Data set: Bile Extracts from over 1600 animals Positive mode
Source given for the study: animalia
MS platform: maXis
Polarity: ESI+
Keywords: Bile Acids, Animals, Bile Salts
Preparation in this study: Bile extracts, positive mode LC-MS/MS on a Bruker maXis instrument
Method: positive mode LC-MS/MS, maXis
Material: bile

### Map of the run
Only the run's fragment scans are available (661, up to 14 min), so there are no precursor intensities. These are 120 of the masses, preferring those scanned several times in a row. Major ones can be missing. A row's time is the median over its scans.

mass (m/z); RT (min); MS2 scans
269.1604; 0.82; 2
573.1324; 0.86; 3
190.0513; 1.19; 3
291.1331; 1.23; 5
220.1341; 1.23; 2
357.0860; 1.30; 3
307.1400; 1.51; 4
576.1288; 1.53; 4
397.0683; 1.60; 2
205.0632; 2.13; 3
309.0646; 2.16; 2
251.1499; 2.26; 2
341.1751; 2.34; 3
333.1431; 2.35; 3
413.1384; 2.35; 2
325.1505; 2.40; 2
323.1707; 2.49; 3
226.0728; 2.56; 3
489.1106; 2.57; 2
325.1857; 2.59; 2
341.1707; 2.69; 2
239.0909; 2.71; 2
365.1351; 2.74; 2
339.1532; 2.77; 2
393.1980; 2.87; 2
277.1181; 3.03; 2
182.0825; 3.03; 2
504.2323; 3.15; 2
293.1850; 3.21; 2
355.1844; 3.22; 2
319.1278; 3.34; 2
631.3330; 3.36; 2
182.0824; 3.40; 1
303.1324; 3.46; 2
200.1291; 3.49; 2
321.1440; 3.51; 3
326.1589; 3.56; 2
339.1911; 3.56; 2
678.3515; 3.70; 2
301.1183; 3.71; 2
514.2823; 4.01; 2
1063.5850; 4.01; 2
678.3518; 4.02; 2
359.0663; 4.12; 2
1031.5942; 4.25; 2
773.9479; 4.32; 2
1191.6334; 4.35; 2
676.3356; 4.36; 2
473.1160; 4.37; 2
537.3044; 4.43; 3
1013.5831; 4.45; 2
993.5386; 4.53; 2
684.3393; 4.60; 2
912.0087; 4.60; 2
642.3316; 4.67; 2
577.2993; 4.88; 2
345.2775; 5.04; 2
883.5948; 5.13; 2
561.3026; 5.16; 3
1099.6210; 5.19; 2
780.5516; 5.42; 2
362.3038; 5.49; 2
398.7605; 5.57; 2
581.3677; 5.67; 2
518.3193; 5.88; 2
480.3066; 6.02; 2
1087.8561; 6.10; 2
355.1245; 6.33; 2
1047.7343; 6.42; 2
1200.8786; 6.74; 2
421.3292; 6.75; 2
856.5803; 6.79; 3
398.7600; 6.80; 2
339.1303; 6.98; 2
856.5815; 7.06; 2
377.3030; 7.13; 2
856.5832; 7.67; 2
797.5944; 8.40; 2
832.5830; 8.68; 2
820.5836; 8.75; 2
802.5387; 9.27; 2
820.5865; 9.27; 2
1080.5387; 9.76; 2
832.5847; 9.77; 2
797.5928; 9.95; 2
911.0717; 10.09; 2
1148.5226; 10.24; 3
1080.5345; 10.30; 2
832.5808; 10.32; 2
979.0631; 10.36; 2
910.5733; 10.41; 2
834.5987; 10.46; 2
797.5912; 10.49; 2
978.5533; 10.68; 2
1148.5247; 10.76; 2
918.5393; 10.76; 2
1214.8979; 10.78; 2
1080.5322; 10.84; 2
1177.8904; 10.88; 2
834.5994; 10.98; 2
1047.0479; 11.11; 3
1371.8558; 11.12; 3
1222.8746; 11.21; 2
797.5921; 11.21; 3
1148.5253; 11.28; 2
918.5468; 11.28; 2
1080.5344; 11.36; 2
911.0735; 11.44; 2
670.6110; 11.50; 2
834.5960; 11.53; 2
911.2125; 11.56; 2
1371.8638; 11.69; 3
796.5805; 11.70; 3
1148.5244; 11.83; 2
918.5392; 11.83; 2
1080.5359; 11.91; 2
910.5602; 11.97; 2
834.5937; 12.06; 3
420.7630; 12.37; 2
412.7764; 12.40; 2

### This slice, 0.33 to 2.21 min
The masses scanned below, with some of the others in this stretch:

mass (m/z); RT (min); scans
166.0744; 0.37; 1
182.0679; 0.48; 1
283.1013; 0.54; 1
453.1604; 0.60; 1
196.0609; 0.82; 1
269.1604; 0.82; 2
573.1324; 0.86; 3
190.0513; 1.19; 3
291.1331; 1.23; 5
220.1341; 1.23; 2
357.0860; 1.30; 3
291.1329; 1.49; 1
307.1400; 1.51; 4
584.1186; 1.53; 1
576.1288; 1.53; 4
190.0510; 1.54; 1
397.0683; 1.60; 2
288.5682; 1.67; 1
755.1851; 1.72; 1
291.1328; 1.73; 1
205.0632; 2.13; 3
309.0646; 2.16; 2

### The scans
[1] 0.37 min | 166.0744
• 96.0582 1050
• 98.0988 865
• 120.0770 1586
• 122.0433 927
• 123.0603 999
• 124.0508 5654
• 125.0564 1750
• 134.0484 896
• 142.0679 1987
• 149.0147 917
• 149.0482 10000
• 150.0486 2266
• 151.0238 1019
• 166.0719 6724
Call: Reads as siloxane background ion.

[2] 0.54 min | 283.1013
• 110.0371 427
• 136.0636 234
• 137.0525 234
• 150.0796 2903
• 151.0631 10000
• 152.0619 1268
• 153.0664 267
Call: Ion C11H15N4O5+, likely [M+H]+ of C11H14N4O5; structure open.
Fragment ions: 151.0631 C8H9NO2+•; 150.0796 C8H10N2O+•
Possible structures for C11H14N4O5 [M+H]+ (probability): 1-Methylinosine, Cn1cnc2c(ncn2C2OC(CO)C(O)C2O)c1=O (0.06); 6-O-methylinosine, COc1ncnc2c1ncn2C1OC(CO)C(O)C1O (0.05); something else (0.89)

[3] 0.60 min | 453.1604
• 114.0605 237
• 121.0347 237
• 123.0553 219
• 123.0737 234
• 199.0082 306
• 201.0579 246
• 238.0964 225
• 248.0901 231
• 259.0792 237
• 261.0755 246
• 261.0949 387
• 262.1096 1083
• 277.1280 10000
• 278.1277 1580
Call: Ion C19H25N4O9+, likely [M+H]+ of C19H24N4O9; structure open.
Fragment ions: 278.1277 C14H18N2O4+•; 277.1280 C12H21O7+; 262.1096 C17H14N2O+•

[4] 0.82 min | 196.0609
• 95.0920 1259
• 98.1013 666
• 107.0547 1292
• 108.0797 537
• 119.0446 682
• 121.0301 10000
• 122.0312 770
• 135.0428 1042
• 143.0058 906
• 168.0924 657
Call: Composition C9H10NO4+; not identified further. This scan alone may not settle the call. Some main peaks are unassigned, so the spectrum may be mixed.

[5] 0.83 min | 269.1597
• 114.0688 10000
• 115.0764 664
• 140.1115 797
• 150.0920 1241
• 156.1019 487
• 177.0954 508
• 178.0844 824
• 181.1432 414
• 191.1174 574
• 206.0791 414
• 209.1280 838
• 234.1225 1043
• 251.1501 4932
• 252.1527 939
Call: Losses from the precursor: H2O to 251.1501. Low-mass fragments fit 150.0920 C9H12NO+, 115.0764 C6H11O2+. Formula: undetermined. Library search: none.

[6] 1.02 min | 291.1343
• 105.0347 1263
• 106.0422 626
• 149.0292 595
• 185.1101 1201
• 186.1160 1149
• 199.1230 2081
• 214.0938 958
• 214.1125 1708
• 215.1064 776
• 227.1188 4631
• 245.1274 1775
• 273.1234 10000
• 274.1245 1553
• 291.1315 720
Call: Ion C15H19N2O4+, likely [M+H]+ of C15H18N2O4; structure open. This scan alone may not settle the call.
Fragment ions: 291.1315 C15H19N2O4+ precursor; 273.1234 C15H17N2O3+; 227.1188 C14H15N2O+; 215.1064 C14H15O2+; 199.1230 C13H15N2+; 186.1160 C12H14N2+•; 105.0347 C7H5O+

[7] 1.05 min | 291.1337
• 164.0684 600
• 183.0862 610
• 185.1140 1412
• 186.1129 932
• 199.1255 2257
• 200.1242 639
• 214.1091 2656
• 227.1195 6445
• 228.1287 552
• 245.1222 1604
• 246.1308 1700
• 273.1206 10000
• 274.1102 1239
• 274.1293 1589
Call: Tentative composition C15H19N2O4+. This scan alone may not settle the call.

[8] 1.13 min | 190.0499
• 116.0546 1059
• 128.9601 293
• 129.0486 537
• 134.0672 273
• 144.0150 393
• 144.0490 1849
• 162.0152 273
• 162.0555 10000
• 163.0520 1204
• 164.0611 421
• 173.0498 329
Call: [M+H]+ of C10H7NO3, probably Kynurenic acid, O=C(O)c1cc(=O)c2ccccc2[nH]1. This scan alone may not settle the call.
Fragment ions: 162.0555 C9H8NO2+
Possible structures for C10H7NO3 [M+H]+ (probability): Kynurenic acid, O=C(O)c1cc(=O)c2ccccc2[nH]1 (0.72); 8-hydroxy-2-quinolinecarboxylic acid, O=C(O)c1ccc2cccc(O)c2n1 (0.05); something else (0.23)

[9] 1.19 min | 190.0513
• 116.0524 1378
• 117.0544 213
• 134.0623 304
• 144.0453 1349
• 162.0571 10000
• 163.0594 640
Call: Tentative composition C7H12NO3S+. This scan alone may not settle the call.

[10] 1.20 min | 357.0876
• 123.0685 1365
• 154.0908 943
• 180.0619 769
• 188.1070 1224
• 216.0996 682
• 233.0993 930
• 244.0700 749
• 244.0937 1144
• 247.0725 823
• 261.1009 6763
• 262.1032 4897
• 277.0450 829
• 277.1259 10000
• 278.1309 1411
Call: Ion C13H17N4O6S+, likely [M+H]+ of C13H16N4O6S; structure open.

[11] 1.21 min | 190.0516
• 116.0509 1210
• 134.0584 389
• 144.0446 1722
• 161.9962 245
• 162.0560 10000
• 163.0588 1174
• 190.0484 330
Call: Tentative composition C7H12NO3S+. This spectrum alone may not be enough to confirm it.

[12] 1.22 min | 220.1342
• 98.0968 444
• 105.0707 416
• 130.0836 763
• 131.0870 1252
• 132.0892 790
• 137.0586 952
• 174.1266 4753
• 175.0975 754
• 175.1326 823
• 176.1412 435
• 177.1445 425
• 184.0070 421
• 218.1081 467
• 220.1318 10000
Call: Low-mass fragments fit 105.0707 C8H9+, 98.0968 C6H12N+. Formula: undetermined. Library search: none.

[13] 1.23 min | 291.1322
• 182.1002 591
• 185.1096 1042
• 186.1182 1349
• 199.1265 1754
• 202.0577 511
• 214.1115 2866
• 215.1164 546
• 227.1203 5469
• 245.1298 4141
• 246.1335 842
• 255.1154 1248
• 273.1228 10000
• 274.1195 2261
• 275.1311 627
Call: Ion C15H19N2O4+, likely [M+H]+ of C15H18N2O4; structure open. This scan alone may not settle the call.
Fragment ions: 273.1228 C15H17N2O3+; 245.1298 C14H17N2O2+; 214.1115 C13H14N2O+•

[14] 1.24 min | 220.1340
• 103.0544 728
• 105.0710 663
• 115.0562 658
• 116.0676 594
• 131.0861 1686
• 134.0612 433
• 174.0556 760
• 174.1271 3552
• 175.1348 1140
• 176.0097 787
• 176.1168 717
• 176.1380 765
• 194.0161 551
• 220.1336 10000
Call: Low-mass fragments fit 131.0861 C10H11+, 105.0710 C8H9+, 103.0544 C8H7+. Formula: undetermined. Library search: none.

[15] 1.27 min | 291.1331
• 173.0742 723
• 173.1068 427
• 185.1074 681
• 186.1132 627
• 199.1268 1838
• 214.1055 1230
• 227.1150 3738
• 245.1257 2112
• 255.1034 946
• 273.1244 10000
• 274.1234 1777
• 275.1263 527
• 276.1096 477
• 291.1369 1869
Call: Ion C15H19N2O4+, likely [M+H]+ of C15H18N2O4; structure open. Class: Carboxylic acids and derivatives. This scan alone may not settle the call.
Fragment ions: 291.1369 C15H19N2O4+ precursor; 273.1244 C15H17N2O3+; 227.1150 C11H17NO4+•; 186.1132 C9H16NO3+; 185.1074 C12H13N2+; 173.1068 C11H13N2+

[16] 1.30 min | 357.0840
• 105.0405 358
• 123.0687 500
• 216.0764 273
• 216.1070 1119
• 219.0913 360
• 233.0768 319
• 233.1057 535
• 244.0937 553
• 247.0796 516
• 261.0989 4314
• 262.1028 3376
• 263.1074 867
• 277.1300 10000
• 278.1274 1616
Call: Ion C13H17N4O6S+, likely [M+H]+ of C13H16N4O6S; structure open.
Fragment ions: 277.1300 C13H17N4O3+; 261.0989 C12H13N4O3+; 244.0937 C9H14N3O5+
Possible structures for C13H16N4O6S [M+H]+ (probability): COc1cc(Cc2cnc(N)nc2N)cc(OC)c1OS(=O)(=O)O (in silico) (0.15); something else (0.85)

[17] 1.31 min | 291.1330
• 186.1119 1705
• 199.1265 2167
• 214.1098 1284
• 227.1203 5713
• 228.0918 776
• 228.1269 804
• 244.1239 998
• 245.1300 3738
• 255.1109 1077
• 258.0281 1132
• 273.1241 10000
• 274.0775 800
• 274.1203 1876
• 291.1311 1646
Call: Ion C15H19N2O4+, likely [M+H]+ of C15H18N2O4; structure open. This scan alone may not settle the call.
Fragment ions: 273.1241 C15H17N2O3+; 245.1300 C14H17N2O2+; 214.1098 C13H14N2O+•; 186.1119 C9H16NO3+

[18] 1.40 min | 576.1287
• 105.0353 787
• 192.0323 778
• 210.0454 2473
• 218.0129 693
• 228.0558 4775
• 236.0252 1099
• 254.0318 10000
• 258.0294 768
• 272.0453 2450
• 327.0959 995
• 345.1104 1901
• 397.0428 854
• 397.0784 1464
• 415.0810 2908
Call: Candidate ion formulas, none certain: C22H30N3O11S2+, score 0.13. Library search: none.

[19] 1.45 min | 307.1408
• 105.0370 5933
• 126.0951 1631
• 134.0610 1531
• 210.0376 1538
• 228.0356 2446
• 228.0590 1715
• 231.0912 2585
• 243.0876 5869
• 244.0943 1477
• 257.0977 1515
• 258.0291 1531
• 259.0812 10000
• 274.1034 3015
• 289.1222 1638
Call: Tentative composition C14H19N4O4+. This scan alone may not settle the call.

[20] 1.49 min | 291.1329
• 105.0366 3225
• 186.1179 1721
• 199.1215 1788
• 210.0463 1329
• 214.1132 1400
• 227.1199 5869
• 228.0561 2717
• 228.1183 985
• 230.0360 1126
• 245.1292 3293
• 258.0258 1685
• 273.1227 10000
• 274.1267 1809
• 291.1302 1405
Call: Ion C15H19N2O4+, likely [M+H]+ of C15H18N2O4; structure open.

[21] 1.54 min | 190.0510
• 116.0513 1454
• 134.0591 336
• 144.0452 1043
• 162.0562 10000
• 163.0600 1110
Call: Losses from the precursor: CO to 162.0562, C2H2O3 to 116.0513. Formula: undetermined. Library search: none.

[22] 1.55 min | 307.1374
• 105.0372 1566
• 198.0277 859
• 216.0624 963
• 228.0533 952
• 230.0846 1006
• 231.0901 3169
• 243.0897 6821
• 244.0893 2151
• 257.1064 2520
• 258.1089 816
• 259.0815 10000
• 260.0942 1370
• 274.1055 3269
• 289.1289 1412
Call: Tentative composition C14H19N4O4+. This scan alone may not settle the call.

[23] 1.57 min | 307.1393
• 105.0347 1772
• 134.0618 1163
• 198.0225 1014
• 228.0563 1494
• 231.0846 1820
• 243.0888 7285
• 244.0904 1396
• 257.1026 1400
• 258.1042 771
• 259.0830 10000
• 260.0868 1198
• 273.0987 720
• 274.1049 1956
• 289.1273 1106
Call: Ion C14H19N4O4+, likely [M+H]+ of C14H18N4O4; structure open. Class: Phenol ethers. This scan alone may not settle the call.
Fragment ions: 273.0987 C13H13N4O3+; 259.0830 C12H11N4O3+; 257.1026 C13H13N4O2+; 243.0888 C12H11N4O2+; 105.0347 C7H5O+
Possible structures for C14H18N4O4 [M+H]+ (probability): Trimethoprim impurity c, COc1cc(C(O)c2cnc(N)nc2N)cc(OC)c1OC (0.15); COc1cc(OC)c(C(O)c2cnc(N)nc2N)cc1OC (in silico) (0.09); something else (0.76)

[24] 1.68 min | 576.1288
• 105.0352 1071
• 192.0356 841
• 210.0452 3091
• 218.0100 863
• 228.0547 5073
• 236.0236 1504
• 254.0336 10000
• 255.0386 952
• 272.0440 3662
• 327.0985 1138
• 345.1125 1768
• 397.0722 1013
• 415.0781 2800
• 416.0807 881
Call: Candidate ion formulas, none certain: C22H30N3O11S2+, score 0.13. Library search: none.

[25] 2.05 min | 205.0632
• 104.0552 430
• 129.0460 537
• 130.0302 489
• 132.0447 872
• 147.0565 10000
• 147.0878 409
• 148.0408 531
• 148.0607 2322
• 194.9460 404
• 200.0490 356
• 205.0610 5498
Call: Likely calcium adduct ion: CaC9H13N2O+.

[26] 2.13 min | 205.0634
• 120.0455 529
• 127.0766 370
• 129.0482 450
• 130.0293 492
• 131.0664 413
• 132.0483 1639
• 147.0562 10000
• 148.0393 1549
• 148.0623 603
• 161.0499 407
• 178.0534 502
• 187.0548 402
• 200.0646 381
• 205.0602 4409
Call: Likely calcium adduct ion: CaC9H13N2O+.

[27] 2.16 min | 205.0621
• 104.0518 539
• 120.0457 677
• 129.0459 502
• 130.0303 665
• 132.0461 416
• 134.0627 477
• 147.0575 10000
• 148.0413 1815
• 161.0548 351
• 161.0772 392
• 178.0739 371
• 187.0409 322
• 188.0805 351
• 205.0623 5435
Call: Likely calcium adduct ion: CaC9H13N2O+.

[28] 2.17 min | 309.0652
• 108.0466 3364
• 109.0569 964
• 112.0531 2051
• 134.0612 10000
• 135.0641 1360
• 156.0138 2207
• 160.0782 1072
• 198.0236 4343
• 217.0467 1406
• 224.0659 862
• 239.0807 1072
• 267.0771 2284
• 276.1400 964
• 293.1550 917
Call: Composition C12H13N4O4S+; not identified further. This scan alone may not settle the call.

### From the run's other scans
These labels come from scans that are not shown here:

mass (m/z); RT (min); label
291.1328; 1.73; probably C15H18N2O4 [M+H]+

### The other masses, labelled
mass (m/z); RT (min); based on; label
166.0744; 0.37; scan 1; probably a siloxane background ion
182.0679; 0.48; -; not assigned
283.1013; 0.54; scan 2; probably C11H14N4O5 [M+H]+
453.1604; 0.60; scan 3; probably C19H24N4O9 [M+H]+
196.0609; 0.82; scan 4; probably C9H10NO4+ (the spectrum may be mixed)
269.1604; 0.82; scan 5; not assigned
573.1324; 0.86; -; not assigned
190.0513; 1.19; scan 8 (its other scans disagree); likely Kynurenic acid, C10H7NO3 [M+H]+
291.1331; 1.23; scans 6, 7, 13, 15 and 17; probably C15H18N2O4 [M+H]+
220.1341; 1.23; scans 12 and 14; not assigned
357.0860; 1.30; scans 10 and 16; probably C13H16N4O6S [M+H]+
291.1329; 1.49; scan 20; probably C15H18N2O4 [M+H]+
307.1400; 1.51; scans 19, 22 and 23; probably C14H18N4O4 [M+H]+
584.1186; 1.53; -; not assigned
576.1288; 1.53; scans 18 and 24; not assigned
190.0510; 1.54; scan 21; not assigned
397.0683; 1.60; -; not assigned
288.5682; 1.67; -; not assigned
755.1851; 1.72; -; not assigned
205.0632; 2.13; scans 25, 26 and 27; probably a calcium adduct ion
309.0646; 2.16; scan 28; probably C12H13N4O4S+